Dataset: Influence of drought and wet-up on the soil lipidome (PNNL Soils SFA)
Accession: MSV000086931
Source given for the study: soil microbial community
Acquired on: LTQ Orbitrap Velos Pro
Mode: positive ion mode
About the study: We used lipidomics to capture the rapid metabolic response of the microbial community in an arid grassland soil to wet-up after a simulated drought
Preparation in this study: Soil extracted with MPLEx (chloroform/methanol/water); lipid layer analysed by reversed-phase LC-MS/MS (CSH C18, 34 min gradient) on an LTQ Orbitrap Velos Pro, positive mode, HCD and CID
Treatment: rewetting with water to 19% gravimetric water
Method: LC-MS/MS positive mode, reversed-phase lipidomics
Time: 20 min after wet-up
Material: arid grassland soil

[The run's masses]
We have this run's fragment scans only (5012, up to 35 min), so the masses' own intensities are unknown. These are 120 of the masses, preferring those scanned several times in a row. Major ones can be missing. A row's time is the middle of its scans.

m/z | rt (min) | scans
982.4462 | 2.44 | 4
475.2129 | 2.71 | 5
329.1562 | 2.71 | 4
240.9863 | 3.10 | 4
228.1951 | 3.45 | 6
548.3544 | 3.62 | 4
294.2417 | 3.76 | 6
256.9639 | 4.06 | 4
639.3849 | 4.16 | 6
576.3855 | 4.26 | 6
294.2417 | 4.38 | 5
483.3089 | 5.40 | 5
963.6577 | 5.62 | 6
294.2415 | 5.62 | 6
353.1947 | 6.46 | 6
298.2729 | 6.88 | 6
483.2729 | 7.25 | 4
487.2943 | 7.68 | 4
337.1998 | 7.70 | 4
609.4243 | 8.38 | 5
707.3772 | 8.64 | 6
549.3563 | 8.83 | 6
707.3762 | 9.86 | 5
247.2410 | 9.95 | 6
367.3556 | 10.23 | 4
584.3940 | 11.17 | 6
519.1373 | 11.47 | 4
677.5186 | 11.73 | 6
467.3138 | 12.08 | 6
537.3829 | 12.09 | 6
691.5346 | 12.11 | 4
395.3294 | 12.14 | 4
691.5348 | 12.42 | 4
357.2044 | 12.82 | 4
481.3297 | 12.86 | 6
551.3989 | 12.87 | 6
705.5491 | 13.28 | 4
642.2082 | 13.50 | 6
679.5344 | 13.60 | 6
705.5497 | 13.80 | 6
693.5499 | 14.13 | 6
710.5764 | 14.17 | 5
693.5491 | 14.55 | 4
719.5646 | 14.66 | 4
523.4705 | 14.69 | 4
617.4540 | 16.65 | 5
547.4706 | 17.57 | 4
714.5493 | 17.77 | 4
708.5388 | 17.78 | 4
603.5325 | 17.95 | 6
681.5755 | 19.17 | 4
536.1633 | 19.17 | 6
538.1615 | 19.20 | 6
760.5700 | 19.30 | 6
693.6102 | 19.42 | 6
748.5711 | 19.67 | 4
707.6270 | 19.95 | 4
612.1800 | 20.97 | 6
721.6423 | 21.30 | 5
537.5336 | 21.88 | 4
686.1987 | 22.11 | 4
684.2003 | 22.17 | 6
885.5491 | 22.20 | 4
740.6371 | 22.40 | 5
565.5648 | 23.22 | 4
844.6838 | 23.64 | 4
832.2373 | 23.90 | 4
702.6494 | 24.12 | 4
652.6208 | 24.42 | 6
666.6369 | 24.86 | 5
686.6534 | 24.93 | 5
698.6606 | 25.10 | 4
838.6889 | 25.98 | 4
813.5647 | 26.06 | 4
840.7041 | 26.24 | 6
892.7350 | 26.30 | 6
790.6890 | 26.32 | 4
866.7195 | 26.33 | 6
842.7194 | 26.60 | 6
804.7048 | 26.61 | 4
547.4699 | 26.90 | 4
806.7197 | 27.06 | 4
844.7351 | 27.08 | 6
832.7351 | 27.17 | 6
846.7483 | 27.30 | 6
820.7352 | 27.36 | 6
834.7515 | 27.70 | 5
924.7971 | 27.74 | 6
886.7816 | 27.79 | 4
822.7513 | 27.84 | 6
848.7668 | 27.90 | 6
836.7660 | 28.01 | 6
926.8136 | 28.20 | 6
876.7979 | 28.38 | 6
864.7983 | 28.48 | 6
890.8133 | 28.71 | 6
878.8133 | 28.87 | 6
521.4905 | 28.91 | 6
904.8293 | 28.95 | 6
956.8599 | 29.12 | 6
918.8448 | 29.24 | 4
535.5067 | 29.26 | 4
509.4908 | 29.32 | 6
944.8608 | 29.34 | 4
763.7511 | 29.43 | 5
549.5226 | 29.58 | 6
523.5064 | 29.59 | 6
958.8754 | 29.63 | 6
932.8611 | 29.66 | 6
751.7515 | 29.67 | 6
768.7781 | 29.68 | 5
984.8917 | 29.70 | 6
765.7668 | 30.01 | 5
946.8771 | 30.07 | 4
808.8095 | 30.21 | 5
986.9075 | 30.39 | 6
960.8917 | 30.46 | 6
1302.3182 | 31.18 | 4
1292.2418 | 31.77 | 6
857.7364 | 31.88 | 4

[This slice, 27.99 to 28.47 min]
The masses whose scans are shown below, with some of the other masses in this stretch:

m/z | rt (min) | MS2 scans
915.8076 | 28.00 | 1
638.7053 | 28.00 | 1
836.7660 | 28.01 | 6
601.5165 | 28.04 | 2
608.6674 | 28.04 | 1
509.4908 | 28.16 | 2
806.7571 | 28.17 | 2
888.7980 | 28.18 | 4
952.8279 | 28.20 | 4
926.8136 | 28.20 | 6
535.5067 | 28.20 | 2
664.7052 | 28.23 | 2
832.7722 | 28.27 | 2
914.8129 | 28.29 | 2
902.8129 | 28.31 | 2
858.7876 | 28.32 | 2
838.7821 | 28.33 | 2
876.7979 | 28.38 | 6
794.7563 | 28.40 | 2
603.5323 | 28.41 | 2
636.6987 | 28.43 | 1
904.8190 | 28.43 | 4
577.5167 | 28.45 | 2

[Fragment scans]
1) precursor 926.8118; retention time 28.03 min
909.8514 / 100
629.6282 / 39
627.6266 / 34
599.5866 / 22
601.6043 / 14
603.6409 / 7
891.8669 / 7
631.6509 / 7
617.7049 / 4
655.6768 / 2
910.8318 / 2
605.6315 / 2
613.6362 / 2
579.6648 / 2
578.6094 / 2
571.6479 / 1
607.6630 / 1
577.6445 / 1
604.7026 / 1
Tentative composition C59H108NO6+.

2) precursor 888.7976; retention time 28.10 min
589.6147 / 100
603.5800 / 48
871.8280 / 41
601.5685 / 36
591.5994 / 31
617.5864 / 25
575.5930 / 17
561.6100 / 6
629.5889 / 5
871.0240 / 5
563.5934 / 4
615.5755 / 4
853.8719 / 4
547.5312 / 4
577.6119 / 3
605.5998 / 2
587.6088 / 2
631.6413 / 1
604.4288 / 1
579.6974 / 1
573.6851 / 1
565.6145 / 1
Tentative composition C56H106NO6+.

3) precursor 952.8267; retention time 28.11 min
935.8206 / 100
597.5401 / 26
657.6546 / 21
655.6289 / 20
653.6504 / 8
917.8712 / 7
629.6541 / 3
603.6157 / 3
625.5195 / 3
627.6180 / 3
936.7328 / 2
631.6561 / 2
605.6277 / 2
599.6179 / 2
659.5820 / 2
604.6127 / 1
Tentative composition C61H110NO6+. Some main peaks are unassigned, so the spectrum may be mixed.

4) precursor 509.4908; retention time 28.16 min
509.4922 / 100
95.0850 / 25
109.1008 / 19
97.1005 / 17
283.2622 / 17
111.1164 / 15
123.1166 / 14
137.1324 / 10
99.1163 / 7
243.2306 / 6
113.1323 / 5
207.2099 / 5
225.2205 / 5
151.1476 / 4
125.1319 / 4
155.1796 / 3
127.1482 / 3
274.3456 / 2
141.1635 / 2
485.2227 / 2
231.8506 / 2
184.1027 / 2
Tentative composition C33H65O3+. Possibly formed in the source. (p = 0.66).
Peak assignments:
  m/z 95.0850 C7H11+
  m/z 97.1005 C7H13+
  m/z 99.1163 C7H15+
  m/z 109.1008 C8H13+
  m/z 111.1164 C8H15+
  m/z 113.1323 C8H17+
  m/z 123.1166 C9H15+
  m/z 125.1319 C9H17+
  m/z 127.1482 C9H19+
  m/z 137.1324 C10H17+
  m/z 141.1635 C10H21+
  m/z 151.1476 C11H19+
  m/z 155.1796 C11H23+
  m/z 207.2099 C15H27+
  m/z 225.2205 C15H29O+
  m/z 243.2306 C15H31O2+
  m/z 283.2622 C18H35O2+
  m/z 509.4922 C33H65O3+ (precursor)

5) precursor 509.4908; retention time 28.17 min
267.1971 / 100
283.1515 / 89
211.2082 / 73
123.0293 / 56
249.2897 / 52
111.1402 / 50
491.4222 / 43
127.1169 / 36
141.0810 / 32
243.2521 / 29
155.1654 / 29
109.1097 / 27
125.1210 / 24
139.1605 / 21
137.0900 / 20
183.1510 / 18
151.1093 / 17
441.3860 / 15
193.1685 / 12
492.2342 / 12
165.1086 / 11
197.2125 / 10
Tentative composition C33H65O3+. Possibly formed in the source. Some main peaks are unassigned, so the spectrum may be mixed.

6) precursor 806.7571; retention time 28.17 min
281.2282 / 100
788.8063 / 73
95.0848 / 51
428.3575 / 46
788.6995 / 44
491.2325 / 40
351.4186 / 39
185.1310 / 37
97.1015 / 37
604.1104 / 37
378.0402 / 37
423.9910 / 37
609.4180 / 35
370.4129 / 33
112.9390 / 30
Tentative composition C51H100NO5+.

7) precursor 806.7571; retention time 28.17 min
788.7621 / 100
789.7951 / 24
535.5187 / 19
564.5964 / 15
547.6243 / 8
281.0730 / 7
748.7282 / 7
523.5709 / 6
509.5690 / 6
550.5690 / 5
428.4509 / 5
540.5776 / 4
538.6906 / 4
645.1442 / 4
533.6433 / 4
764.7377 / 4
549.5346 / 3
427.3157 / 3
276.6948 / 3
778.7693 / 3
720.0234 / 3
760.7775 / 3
Tentative composition C51H100NO5+. A better scan would help confirm this.

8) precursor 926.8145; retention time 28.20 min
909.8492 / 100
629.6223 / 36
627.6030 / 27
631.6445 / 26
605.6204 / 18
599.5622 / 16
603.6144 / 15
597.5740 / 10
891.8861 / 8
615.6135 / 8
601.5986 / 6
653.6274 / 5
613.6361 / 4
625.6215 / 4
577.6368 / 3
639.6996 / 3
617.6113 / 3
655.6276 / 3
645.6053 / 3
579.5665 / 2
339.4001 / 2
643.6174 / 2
Tentative composition C59H108NO6+.

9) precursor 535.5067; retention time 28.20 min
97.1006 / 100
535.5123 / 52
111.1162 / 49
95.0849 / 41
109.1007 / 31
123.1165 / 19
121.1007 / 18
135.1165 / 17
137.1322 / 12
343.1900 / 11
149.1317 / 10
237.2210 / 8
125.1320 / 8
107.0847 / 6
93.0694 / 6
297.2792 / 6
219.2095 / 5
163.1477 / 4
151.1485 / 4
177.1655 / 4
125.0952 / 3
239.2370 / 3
Tentative formulas, best first: C35H67O3+, score 0.83. Assuming C35H67O3+: fragment formulas: 237.2210 C16H29O+, 219.2095 C16H27+, 149.1317 C11H17+, 137.1322 C10H17+, 135.1165 C10H15+, 125.1320 C9H17+, 123.1165 C9H15+, 121.1007 C9H13+, 111.1162 C8H15+, 109.1007 C8H13+, 107.0847 C8H11+, 97.1006 C7H13+, 95.0849 C7H11+, 93.0694 C7H9+. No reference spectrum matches.

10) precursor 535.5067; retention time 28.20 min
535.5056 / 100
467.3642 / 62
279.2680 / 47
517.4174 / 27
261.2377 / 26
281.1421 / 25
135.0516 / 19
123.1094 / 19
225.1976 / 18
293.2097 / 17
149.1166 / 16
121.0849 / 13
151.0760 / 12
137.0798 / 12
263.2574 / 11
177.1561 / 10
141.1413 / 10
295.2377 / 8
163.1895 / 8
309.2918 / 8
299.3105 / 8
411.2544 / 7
Fragments with one fitting formula: 149.1166 C7H17O3+, 121.0849 C5H13O3+. No formula scored well. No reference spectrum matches.

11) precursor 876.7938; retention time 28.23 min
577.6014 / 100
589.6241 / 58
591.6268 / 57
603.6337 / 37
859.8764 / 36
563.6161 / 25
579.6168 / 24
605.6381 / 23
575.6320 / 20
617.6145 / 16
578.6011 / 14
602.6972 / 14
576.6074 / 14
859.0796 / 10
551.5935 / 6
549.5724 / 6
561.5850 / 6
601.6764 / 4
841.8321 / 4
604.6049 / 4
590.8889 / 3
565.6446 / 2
Composition C55H106NO6+; not identified further. A better scan would help confirm this.

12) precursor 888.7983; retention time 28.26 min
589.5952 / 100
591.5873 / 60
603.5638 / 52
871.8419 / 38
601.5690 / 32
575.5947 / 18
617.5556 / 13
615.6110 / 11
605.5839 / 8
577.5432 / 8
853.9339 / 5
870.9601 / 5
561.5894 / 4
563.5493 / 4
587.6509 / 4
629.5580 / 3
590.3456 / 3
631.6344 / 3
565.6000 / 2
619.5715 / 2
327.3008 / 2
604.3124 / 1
Tentative composition C56H106NO6+.

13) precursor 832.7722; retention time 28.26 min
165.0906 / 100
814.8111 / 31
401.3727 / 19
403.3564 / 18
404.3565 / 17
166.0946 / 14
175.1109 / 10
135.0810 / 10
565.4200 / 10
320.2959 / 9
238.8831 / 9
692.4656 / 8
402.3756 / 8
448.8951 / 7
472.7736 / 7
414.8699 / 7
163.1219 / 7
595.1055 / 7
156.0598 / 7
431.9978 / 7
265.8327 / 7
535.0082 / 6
Tentative composition C53H102NO5+.
Peak assignments:
  m/z 135.0810 C9H11O+
  m/z 165.0906 C10H13O2+
  m/z 175.1109 C12H15O+
  m/z 403.3564 C27H47O2+

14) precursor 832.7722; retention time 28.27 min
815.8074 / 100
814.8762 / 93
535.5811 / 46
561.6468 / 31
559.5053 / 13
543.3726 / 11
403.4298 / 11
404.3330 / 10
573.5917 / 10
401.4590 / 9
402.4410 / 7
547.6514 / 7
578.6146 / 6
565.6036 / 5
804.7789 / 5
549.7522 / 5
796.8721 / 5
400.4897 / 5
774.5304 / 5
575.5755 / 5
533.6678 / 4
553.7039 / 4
Tentative composition C53H102NO5+.

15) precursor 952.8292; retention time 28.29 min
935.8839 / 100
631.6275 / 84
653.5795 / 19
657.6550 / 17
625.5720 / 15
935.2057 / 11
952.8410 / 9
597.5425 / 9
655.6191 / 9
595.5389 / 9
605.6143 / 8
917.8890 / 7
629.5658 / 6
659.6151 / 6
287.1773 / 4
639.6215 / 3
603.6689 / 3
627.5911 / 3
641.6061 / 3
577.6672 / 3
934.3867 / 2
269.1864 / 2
Tentative composition C61H110NO6+.

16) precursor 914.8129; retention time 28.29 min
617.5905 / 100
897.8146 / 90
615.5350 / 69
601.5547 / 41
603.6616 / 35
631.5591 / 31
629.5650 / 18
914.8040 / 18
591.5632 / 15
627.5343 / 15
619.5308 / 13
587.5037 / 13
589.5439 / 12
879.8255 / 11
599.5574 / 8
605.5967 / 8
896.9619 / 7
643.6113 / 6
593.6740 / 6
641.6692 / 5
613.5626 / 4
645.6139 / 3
Composition C58H108NO6+; not identified further.

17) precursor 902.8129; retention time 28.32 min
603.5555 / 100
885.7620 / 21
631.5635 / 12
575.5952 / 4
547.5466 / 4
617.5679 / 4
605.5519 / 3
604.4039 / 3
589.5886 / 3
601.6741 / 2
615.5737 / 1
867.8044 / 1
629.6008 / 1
Tentative composition C57H108NO6+.
Peak assignments:
  m/z 603.5555 C36H75O6+
  m/z 631.5635 C41H75O4+

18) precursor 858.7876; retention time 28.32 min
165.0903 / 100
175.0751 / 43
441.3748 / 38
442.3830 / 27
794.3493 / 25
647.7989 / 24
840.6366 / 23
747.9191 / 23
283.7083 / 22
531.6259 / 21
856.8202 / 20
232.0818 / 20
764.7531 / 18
Tentative composition C55H104NO5+. A better scan would help confirm this.

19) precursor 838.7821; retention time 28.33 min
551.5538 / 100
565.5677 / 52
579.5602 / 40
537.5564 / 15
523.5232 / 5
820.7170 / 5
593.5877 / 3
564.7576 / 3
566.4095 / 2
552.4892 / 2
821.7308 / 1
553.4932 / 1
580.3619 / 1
Tentative composition C52H104NO6+.

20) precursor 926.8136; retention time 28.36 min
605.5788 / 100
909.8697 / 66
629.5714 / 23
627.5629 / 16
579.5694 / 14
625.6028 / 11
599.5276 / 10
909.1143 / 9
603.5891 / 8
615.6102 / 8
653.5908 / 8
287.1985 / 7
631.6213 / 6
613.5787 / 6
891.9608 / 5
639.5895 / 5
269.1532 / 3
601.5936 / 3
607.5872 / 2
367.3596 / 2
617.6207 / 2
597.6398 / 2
Tentative composition C59H108NO6+.

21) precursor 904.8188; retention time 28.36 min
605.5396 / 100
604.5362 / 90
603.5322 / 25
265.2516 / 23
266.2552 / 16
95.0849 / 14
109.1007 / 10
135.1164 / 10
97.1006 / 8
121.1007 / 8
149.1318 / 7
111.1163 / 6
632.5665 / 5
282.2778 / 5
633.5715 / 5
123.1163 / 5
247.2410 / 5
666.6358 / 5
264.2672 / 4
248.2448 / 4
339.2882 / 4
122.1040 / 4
Composition C57H108NO6+; not identified further. The selected precursor is its M+2 isotope peak.

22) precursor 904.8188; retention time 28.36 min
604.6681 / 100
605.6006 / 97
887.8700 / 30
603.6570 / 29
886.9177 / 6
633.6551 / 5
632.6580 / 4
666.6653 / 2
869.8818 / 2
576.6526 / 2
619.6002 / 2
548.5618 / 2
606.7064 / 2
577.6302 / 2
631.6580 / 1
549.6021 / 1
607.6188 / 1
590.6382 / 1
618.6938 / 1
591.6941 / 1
Tentative composition C57H108NO6+. The selected precursor is its M+2 isotope peak.

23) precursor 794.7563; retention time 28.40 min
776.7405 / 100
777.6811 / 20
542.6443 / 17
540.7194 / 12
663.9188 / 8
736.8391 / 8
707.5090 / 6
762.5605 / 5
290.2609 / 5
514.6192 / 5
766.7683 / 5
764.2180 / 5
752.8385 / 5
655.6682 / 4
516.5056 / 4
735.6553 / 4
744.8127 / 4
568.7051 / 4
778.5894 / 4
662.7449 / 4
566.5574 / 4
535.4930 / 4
Tentative composition C50H100NO5+.

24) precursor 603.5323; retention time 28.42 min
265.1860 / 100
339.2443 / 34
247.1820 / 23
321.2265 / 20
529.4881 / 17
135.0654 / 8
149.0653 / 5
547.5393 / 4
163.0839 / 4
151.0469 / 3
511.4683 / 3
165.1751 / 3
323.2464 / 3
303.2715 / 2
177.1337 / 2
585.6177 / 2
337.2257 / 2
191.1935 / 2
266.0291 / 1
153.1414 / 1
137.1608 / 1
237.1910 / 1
Tentative composition C39H71O4+. Some main peaks are unassigned, so the spectrum may be mixed.

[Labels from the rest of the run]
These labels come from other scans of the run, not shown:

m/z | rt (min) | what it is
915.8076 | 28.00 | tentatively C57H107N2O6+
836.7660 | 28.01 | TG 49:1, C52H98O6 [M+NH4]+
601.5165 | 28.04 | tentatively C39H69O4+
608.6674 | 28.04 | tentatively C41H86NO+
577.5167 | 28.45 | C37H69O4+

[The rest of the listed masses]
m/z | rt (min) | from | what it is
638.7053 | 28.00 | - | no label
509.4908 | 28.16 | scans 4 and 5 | tentatively C33H65O3+
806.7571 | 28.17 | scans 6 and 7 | tentatively C51H100NO5+
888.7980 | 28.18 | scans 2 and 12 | tentatively C56H106NO6+
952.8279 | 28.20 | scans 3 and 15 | tentatively C61H110NO6+ (the spectrum may be mixed)
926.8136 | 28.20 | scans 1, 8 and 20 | tentatively C59H108NO6+
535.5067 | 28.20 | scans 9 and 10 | no label
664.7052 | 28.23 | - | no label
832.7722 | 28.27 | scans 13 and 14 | tentatively C53H102NO5+
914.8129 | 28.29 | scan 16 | probably C58H108NO6+
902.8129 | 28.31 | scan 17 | tentatively C57H108NO6+
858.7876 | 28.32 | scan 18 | tentatively C55H104NO5+
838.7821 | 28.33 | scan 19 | tentatively C52H104NO6+
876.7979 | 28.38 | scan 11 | probably C55H106NO6+
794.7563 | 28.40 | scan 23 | tentatively C50H100NO5+
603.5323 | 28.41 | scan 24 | tentatively C39H71O4+ (the spectrum may be mixed)
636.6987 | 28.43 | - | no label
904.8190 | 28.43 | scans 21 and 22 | perhaps an isotope peak of C57H108NO6+